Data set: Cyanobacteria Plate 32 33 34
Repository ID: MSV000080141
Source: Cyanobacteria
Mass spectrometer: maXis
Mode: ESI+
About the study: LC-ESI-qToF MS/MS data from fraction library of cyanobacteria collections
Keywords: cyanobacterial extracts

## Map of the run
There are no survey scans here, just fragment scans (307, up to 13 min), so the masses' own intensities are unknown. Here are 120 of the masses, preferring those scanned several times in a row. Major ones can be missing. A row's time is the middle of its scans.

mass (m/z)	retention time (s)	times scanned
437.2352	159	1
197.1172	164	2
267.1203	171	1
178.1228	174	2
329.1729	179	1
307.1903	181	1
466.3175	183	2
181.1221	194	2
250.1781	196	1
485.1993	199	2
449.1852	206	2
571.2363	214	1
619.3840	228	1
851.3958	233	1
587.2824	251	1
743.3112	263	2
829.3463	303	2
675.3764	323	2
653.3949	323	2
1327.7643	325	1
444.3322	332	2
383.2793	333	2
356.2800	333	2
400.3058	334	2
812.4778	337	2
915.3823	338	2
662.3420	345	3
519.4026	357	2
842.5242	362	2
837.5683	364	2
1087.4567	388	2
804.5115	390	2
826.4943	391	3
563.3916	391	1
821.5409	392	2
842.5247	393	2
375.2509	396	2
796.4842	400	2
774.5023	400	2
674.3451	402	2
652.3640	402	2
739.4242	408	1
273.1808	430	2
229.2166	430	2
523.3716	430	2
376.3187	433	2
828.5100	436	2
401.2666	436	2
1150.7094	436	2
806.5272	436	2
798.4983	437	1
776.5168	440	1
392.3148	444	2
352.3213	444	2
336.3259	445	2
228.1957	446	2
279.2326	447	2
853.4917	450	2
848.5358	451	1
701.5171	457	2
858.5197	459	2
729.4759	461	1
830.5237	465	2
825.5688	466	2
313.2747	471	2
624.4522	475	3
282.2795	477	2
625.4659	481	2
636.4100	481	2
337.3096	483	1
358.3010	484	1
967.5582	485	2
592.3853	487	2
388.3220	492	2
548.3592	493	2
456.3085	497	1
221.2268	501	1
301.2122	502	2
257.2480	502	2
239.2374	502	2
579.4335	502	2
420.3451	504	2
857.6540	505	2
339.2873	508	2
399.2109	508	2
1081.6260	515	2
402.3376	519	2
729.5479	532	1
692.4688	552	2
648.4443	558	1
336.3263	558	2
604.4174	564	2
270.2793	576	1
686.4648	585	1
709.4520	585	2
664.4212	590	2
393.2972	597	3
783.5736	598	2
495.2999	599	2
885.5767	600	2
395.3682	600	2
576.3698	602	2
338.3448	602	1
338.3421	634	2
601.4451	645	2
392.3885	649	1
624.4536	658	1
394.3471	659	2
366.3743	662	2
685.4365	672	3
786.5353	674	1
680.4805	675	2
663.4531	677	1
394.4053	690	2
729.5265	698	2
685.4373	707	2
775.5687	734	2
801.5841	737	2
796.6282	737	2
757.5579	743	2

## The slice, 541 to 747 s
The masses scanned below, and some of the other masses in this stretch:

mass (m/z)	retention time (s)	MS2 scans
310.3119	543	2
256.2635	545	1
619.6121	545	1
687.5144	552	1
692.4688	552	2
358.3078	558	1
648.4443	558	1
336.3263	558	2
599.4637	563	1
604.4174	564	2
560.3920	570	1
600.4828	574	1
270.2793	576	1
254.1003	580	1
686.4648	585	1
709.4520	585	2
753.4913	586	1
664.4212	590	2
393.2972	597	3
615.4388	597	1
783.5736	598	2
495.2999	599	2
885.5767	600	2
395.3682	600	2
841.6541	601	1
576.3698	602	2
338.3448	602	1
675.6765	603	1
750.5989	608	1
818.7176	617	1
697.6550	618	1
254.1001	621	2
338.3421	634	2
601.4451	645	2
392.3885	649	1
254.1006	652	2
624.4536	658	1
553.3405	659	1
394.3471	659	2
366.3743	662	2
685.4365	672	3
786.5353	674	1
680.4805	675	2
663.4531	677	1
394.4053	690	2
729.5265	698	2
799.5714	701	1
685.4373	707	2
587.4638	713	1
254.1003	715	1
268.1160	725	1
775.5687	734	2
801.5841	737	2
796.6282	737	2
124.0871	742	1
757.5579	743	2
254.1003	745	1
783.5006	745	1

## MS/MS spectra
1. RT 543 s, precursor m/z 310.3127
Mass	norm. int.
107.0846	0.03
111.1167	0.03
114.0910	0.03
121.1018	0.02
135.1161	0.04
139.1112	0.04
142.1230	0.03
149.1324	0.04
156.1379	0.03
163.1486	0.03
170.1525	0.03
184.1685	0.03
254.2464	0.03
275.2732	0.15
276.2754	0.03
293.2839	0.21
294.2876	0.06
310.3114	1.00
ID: A weak lead: FA 20:1 amide, C20H39NO, [M+H]+.
Fragment ions:
  310.3114 C20H40NO+ (precursor)
  293.2839 C20H37O+ (NH3 lost)
  275.2732 C20H35+ (H2O + NH3 lost)
  254.2464 C16H32NO+ (C4H8 lost)
  184.1685 C11H22NO+
  163.1486 C12H19+
  156.1379 C9H18NO+
  149.1324 C11H17+
  142.1230 C8H16NO+
  139.1112 C9H15O+
  135.1161 C10H15+
  121.1018 C9H13+
  114.0910 C6H12NO+
  111.1167 C8H15+
  107.0846 C8H11+

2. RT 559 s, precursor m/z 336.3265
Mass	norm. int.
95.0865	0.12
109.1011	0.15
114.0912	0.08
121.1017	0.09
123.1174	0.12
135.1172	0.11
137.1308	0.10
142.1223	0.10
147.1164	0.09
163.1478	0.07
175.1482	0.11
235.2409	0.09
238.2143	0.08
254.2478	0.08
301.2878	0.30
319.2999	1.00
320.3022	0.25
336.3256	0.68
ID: Ion formula probably C22H42NO+.
Fragment ions:
  336.3256 C22H42NO+ (precursor)
  319.2999 C22H39O+ (NH3 lost)
  301.2878 C22H37+ (H2O + NH3 lost)
  254.2478 C16H32NO+ (C6H10 lost)
  235.2409 C17H31+
  175.1482 C13H19+
  163.1478 C12H19+
  147.1164 C11H15+
  142.1223 C8H16NO+
  135.1172 C10H15+
  123.1174 C9H15+
  121.1017 C9H13+
  114.0912 C6H12NO+
  109.1011 C8H13+
  95.0865 C7H11+

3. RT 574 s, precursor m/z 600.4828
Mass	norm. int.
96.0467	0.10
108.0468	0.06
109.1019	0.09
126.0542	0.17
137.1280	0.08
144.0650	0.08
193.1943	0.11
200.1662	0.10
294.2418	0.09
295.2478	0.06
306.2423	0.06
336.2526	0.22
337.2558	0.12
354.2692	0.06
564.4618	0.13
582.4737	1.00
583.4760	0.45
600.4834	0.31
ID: Likely formula C34H65NO7 ([M+H]+, ion C34H66NO7+).
Possible structures for C34H65NO7 [M+H]+ (probability):
  CCCCCCCCCCCCCC(=O)NC1C(O)OC(CO)C(O)C1OC(=O)CCCCCCCCCCCCC, p=0.14
  CCCCCCCCCCCCCC(=O)NC1C(O)OC(COC(=O)CCCCCCCCCCCCC)C(O)C1O (in silico), p=0.07
  not listed, p=0.79
Fragment ions:
  600.4834 C34H66NO7+ (precursor)
  582.4737 C34H64NO6+ (H2O lost)
  564.4618 C34H62NO5+ (2 H2O lost)
  306.2423 C19H32NO2+
  294.2418 C18H32NO2+
  193.1943 C14H25+
  144.0650 C6H10NO3+
  126.0542 C6H8NO2+
  109.1019 C8H13+

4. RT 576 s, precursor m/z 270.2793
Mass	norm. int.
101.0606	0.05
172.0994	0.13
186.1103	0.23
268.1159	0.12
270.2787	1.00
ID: Ion formula probably C17H36NO+. Possibly formed in the source.

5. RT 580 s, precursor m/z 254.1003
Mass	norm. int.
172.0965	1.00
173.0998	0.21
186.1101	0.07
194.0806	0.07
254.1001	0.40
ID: Likely formula C10H17NO5 ([M+Na]+, ion C10H17NNaO5+). Class: Carboxylic acids and derivatives.
Possible structures for C10H17NO5 [M+Na]+ (probability):
  2-[acetyl(2-acetyloxyethyl)amino]ethyl acetate, CC(=O)OCCN(CCOC(C)=O)C(C)=O, p=0.42
  (2-acetamido-3-acetyloxybutyl) acetate, CC(=O)NC(COC(C)=O)C(C)OC(C)=O, p=0.04
  CC(=O)OCC(COC(C)=O)N(C)C(C)=O (in silico), p=0.03
  not listed, p=0.51
Fragment ions:
  254.1001 C10H17NNaO5+ (precursor)
  194.0806 C10H12NO3+
  172.0965 C8H14NO3+ (C2H3NaO2 lost)

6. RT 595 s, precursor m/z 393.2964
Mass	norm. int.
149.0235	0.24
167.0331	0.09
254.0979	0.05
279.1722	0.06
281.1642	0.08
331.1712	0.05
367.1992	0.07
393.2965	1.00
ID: Ion formula probably C22H42NaO4+. A better scan would help confirm this.

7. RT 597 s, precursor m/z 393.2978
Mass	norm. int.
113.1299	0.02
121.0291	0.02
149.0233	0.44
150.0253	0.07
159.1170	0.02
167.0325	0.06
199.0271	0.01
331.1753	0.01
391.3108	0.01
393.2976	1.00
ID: Likely formula C22H42O4 ([M+Na]+, ion C22H42NaO4+).

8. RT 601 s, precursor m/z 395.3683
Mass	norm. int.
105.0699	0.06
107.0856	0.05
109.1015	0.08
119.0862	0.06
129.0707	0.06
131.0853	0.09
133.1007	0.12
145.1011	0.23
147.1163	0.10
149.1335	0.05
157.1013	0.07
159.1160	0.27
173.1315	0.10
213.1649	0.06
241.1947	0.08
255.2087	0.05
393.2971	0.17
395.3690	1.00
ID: Ion formula probably C29H47+. Class: Steroids and steroid derivatives.
Possible structures (probability):
  Ikshusterol, CCC(CCC(C)C1CCC2C3C(O)C=C4CC(O)CCC4(C)C3CCC12C)C(C)C as [M+H-2H2O]+, p=0.19
  Stigmast-4-ene-3,6-diol, CCC(CCC(C)C1CCC2C3CC(O)C4=CC(O)CCC4(C)C3CCC12C)C(C)C as [M+H-2H2O]+, p=0.04
  CCC(CCC(C)C1CCC2C3C=CC4=CC=CCC4(C)C3CCC12C)C(C)C as [M+H]+, p=0.04
  not listed, p=0.73
Fragment ions:
  395.3690 C29H47+ (precursor)
  241.1947 C18H25+
  213.1649 C16H21+
  173.1315 C13H17+
  159.1160 C12H15+
  157.1013 C12H13+
  147.1163 C11H15+
  145.1011 C11H13+
  133.1007 C10H13+
  131.0853 C10H11+
  129.0707 C10H9+
  119.0862 C9H11+
  109.1015 C8H13+
  107.0856 C8H11+
  105.0699 C8H9+

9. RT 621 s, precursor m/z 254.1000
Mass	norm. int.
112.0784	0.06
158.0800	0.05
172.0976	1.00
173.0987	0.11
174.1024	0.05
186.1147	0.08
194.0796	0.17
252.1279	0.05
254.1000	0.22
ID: Likely formula C10H17NO5 ([M+Na]+, ion C10H17NNaO5+). Class: Carboxylic acids and derivatives.
Possible structures for C10H17NO5 [M+Na]+ (probability):
  2-[acetyl(2-acetyloxyethyl)amino]ethyl acetate, CC(=O)OCCN(CCOC(C)=O)C(C)=O, p=0.42
  (2-acetamido-3-acetyloxybutyl) acetate, CC(=O)NC(COC(C)=O)C(C)OC(C)=O, p=0.04
  CC(=O)OCC(COC(C)=O)N(C)C(C)=O (in silico), p=0.03
  not listed, p=0.51
Fragment ions:
  254.1000 C10H17NNaO5+ (precursor)
  194.0796 C8H13NNaO3+ (C2H4O2 lost)
  172.0976 C8H14NO3+ (C2H3NaO2 lost)
  158.0800 C7H12NO3+ (C3H5NaO2 lost)

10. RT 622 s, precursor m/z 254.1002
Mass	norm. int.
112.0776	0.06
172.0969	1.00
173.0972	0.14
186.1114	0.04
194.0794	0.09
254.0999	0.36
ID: Likely formula C10H17NO5 ([M+Na]+, ion C10H17NNaO5+). Class: Carboxylic acids and derivatives.
Possible structures for C10H17NO5 [M+Na]+ (probability):
  2-[acetyl(2-acetyloxyethyl)amino]ethyl acetate, CC(=O)OCCN(CCOC(C)=O)C(C)=O, p=0.42
  (2-acetamido-3-acetyloxybutyl) acetate, CC(=O)NC(COC(C)=O)C(C)OC(C)=O, p=0.04
  CC(=O)OCC(COC(C)=O)N(C)C(C)=O (in silico), p=0.03
  not listed, p=0.51
Fragment ions:
  254.0999 C10H17NNaO5+ (precursor)
  194.0794 C8H13NNaO3+ (C2H4O2 lost)
  172.0969 C8H14NO3+ (C2H3NaO2 lost)

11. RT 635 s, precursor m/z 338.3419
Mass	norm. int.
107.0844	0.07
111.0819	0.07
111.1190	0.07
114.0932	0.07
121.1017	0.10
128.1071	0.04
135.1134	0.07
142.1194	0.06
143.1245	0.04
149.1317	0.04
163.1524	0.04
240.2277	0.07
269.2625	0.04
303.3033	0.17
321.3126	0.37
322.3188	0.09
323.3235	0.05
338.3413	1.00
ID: Ion formula C22H44NO+; adduct and structure open.

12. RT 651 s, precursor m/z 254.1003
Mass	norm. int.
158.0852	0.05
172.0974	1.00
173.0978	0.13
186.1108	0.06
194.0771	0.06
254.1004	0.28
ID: Likely formula C10H17NO5 ([M+Na]+, ion C10H17NNaO5+). Class: Carboxylic acids and derivatives.
Possible structures for C10H17NO5 [M+Na]+ (probability):
  2-[acetyl(2-acetyloxyethyl)amino]ethyl acetate, CC(=O)OCCN(CCOC(C)=O)C(C)=O, p=0.42
  (2-acetamido-3-acetyloxybutyl) acetate, CC(=O)NC(COC(C)=O)C(C)OC(C)=O, p=0.04
  CC(=O)OCC(COC(C)=O)N(C)C(C)=O (in silico), p=0.03
  not listed, p=0.51
Fragment ions:
  254.1004 C10H17NNaO5+ (precursor)
  172.0974 C8H14NO3+ (C2H3NaO2 lost)

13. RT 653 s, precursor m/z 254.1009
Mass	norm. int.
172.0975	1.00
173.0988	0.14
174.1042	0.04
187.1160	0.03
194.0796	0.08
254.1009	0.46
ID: Ion formula probably C10H17NNaO5+. A better scan would help confirm this.
Possible structures for C10H17NO5 [M+Na]+ (probability):
  2-[acetyl(2-acetyloxyethyl)amino]ethyl acetate, CC(=O)OCCN(CCOC(C)=O)C(C)=O, p=0.18
  CC(=O)OC1CN2CCC(O)C2C(O)C1O, p=0.03
  not listed, p=0.79
Fragment ions:
  254.1009 C10H17NNaO5+ (precursor)
  194.0796 C8H13NNaO3+ (C2H4O2 lost)
  172.0975 C8H14NO3+ (C2H3NaO2 lost)

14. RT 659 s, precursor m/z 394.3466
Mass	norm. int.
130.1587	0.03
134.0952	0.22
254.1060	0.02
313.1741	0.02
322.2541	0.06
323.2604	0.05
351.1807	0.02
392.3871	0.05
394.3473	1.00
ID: Ion formula C28H44N+; adduct and structure open. A better scan would help confirm this.

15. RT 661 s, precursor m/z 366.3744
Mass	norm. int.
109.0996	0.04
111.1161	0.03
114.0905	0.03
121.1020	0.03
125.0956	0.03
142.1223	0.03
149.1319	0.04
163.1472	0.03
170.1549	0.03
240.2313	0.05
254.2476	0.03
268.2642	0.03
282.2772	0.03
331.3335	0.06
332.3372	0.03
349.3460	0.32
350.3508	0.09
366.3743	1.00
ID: A weak lead: FA 24:1 amide, C24H47NO, [M+H]+.
Fragment ions:
  366.3743 C24H48NO+ (precursor)
  349.3460 C24H45O+ (NH3 lost)
  331.3335 C24H43+ (H2O + NH3 lost)
  282.2772 C18H36NO+ (C6H12 lost)
  268.2642 C17H34NO+ (C7H14 lost)
  254.2476 C16H32NO+
  240.2313 C15H30NO+
  170.1549 C10H20NO+
  163.1472 C12H19+
  149.1319 C11H17+
  142.1223 C8H16NO+
  125.0956 C8H13O+
  121.1020 C9H13+
  114.0905 C6H12NO+
  111.1161 C8H15+

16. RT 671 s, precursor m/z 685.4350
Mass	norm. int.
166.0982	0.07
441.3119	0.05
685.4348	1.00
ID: Ion formula C42H63NaO4P+; adduct and structure open. Another ion of the same compound would help confirm this.

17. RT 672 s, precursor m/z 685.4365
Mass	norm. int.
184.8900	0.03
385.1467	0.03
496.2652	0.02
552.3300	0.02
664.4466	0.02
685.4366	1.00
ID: Ion formula probably C42H63NaO4P+. Another ion of the same compound would help confirm this.

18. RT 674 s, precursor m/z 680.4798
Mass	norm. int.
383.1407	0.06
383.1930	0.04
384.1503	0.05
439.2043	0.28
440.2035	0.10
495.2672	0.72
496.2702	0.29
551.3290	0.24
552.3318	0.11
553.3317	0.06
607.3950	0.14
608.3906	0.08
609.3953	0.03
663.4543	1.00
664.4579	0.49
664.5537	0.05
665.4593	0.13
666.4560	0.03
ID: [M+NH4]+ of C42H63O4P, probably Tris(2,4-di-tert-butylphenyl)phosphate, CC(C)(C)c1ccc(OP(=O)(Oc2ccc(C(C)(C)C)cc2C(C)(C)C)Oc2ccc(C(C)(C)C)cc2C(C)(C)C)c(C(C)(C)C)c1. Class: Organic phosphoric acids and derivatives.
Possible structures for C42H63O4P [M+NH4]+ (probability):
  Tris(2,4-di-tert-butylphenyl)phosphate, CC(C)(C)c1ccc(OP(=O)(Oc2ccc(C(C)(C)C)cc2C(C)(C)C)Oc2ccc(C(C)(C)C)cc2C(C)(C)C)c(C(C)(C)C)c1, p=0.78
  not listed, p=0.22
Fragment ions:
  663.4543 C42H64O4P+ (NH3 lost)
  551.3290 C34H48O4P+
  495.2672 C30H40O4P+
  439.2043 C26H32O4P+
  383.1407 C22H24O4P+

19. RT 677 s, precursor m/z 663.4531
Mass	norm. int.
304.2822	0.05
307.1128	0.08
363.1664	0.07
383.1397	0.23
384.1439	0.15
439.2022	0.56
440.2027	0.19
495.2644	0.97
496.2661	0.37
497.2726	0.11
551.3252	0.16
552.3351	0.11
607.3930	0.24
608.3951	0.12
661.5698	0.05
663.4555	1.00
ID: Comes out with scan 18, and together they fit one molecule, C42H63O4P, as [M+NH4]+ there and [M+H]+ here. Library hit: Tris(2,4-di-tert-butylphenyl)phosphate; C42H63O4P; [M+H]+; CC(C)(C)c1ccc(OP(=O)(Oc2ccc(C(C)(C)C)cc2C(C)(C)C)Oc2ccc(C(C)(C)C)cc2C(C)(C)C)c(C(C)(C)C)c1. A positional isomer or stereoisomer could give the same spectrum. Belongs to Organic acids and derivatives / Organic phosphoric acids and derivatives.
Fragment ions:
  663.4555 C42H64O4P+ (precursor)
  607.3930 C38H56O4P+ (C4H8 lost)
  552.3351 C34H49O4P+•
  551.3252 C34H48O4P+
  495.2644 C30H40O4P+
  439.2022 C26H32O4P+
  383.1397 C22H24O4P+

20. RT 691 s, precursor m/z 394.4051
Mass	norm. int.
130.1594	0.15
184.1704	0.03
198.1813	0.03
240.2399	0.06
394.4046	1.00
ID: Ion formula C26H52NO+; adduct and structure open.
Possible structures for C26H51NO [M+H]+ (probability):
  N,N-dibutyloctadec-9-enamide, CCCCCCCCC=CCCCCCCCC(=O)N(CCCC)CCCC, p=0.35
  N-octyloctadec-9-enamide, CCCCCCCCC=CCCCCCCCC(=O)NCCCCCCCC, p=0.04
  N,N-dibutyloctadec-2-enamide, CCCCCCCCCCCCCCCC=CC(=O)N(CCCC)CCCC, p=0.04
  not listed, p=0.57
Fragment ions:
  394.4046 C26H52NO+ (precursor)
  184.1704 C11H22NO+
  130.1594 C8H20N+

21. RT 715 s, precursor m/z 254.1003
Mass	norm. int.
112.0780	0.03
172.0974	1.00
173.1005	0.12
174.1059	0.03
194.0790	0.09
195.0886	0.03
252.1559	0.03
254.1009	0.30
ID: Likely formula C10H17NO5 ([M+Na]+, ion C10H17NNaO5+). Class: Carboxylic acids and derivatives.
Possible structures for C10H17NO5 [M+Na]+ (probability):
  2-[acetyl(2-acetyloxyethyl)amino]ethyl acetate, CC(=O)OCCN(CCOC(C)=O)C(C)=O, p=0.42
  (2-acetamido-3-acetyloxybutyl) acetate, CC(=O)NC(COC(C)=O)C(C)OC(C)=O, p=0.04
  CC(=O)OCC(COC(C)=O)N(C)C(C)=O (in silico), p=0.03
  not listed, p=0.51
Fragment ions:
  254.1009 C10H17NNaO5+ (precursor)
  194.0790 C8H13NNaO3+ (C2H4O2 lost)
  172.0974 C8H14NO3+ (C2H3NaO2 lost)

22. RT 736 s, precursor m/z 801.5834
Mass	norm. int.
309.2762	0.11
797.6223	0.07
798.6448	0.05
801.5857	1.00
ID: Ion formula probably C46H82NaO9+. Another ion of the same compound would help confirm this.

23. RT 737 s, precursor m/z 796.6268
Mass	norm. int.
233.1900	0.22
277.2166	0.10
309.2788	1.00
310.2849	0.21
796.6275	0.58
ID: Likely formula C46H82O9 ([M+NH4]+, ion C46H86NO9+).
Possible structures for C46H82O9 [M+NH4]+ (probability):
  CCCCCCCCC=CCCCCCCCC(=O)OCCOCCOCCOCCOCCOCCOCCOc1ccc(CCCCCCCC)cc1 (in silico), p=0.22
  not listed, p=0.78
Fragment ions:
  796.6275 C46H86NO9+ (precursor)
  309.2788 C20H37O2+
  277.2166 C18H29O2+
  233.1900 C16H25O+

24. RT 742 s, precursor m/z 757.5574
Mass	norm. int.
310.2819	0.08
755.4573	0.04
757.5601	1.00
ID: Ion formula C44H78NaO8+; adduct and structure open. Another ion of the same compound would help confirm this.

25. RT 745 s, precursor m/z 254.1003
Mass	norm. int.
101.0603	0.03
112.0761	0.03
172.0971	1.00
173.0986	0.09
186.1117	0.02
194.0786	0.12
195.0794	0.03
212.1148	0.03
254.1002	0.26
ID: Likely formula C10H17NO5 ([M+Na]+, ion C10H17NNaO5+). Class: Carboxylic acids and derivatives.
Possible structures for C10H17NO5 [M+Na]+ (probability):
  2-[acetyl(2-acetyloxyethyl)amino]ethyl acetate, CC(=O)OCCN(CCOC(C)=O)C(C)=O, p=0.42
  (2-acetamido-3-acetyloxybutyl) acetate, CC(=O)NC(COC(C)=O)C(C)OC(C)=O, p=0.04
  CC(=O)OCC(COC(C)=O)N(C)C(C)=O (in silico), p=0.03
  not listed, p=0.51
Fragment ions:
  254.1002 C10H17NNaO5+ (precursor)
  194.0786 C8H13NNaO3+ (C2H4O2 lost)
  172.0971 C8H14NO3+ (C2H3NaO2 lost)

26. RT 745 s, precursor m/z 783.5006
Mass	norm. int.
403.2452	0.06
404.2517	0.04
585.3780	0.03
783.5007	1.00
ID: Ion formula probably C44H72NaO10+.

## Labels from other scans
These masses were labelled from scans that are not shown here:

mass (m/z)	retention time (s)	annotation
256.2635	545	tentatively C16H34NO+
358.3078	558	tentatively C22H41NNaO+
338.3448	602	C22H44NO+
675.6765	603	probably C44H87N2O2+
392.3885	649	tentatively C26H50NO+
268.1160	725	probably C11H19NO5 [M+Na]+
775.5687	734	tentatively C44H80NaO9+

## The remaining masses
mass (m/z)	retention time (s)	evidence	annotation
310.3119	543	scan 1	tentatively FA 20:1 amide, C20H39NO [M+H]+
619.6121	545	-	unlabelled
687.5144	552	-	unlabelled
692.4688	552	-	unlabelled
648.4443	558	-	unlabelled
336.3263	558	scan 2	tentatively C22H42NO+
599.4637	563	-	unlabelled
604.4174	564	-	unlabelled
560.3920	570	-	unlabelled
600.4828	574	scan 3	probably C34H65NO7 [M+H]+
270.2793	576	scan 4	tentatively C17H36NO+
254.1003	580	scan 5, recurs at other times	probably C10H17NO5 [M+Na]+ (perhaps background, or a peak's tail)
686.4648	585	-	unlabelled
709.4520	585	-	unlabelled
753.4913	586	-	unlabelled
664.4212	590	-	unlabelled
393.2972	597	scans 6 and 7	probably C22H42O4 [M+Na]+
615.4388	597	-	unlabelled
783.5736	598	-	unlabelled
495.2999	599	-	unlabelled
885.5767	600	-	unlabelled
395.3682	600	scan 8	tentatively C29H47+
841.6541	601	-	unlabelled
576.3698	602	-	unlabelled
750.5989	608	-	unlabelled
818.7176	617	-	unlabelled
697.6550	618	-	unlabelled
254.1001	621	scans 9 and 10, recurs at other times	probably C10H17NO5 [M+Na]+ (perhaps background, or a peak's tail)
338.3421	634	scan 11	probably C22H44NO+
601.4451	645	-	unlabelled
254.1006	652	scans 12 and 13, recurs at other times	probably C10H17NO5 [M+Na]+ (perhaps background, or a peak's tail)
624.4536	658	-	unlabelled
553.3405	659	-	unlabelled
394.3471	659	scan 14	probably C28H44N+
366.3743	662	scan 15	tentatively FA 24:1 amide, C24H47NO [M+H]+, usually a lab contaminant
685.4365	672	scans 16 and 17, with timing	probably [M+Na]+ of the molecule that gives 663.4531 (putatively Tris(2,4-di-tert-butylphenyl)phosphate), usually a lab contaminant
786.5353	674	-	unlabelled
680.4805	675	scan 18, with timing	probably [M+NH4]+ of the molecule that gives 663.4531 (putatively Tris(2,4-di-tert-butylphenyl)phosphate), usually a lab contaminant
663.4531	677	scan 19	putatively Tris(2,4-di-tert-butylphenyl)phosphate, C42H63O4P [M+H]+, usually a lab contaminant
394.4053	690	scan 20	C26H52NO+
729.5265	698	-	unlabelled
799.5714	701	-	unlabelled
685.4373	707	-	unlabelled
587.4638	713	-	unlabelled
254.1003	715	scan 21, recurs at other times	probably C10H17NO5 [M+Na]+ (perhaps background, or a peak's tail)
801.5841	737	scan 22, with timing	probably [M+Na]+ of the molecule that gives 796.6282 (C46H82O9)
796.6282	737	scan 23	probably C46H82O9 [M+NH4]+
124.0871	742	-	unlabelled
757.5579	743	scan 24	probably C44H78NaO8+
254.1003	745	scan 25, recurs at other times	probably C10H17NO5 [M+Na]+ (perhaps background, or a peak's tail)
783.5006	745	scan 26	tentatively C44H72NaO10+

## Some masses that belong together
- At 677 s, 3 masses probably come from one molecule, putatively Tris(2,4-di-tert-butylphenyl)phosphate (C42H63O4P), usually a lab contaminant: 663.4531 [M+H]+, 685.4365 [M+Na]+ and 680.4805 [M+NH4]+.
- At 737 s, 2 masses probably come from one molecule, C46H82O9: 796.6282 [M+NH4]+ and 801.5841 [M+Na]+.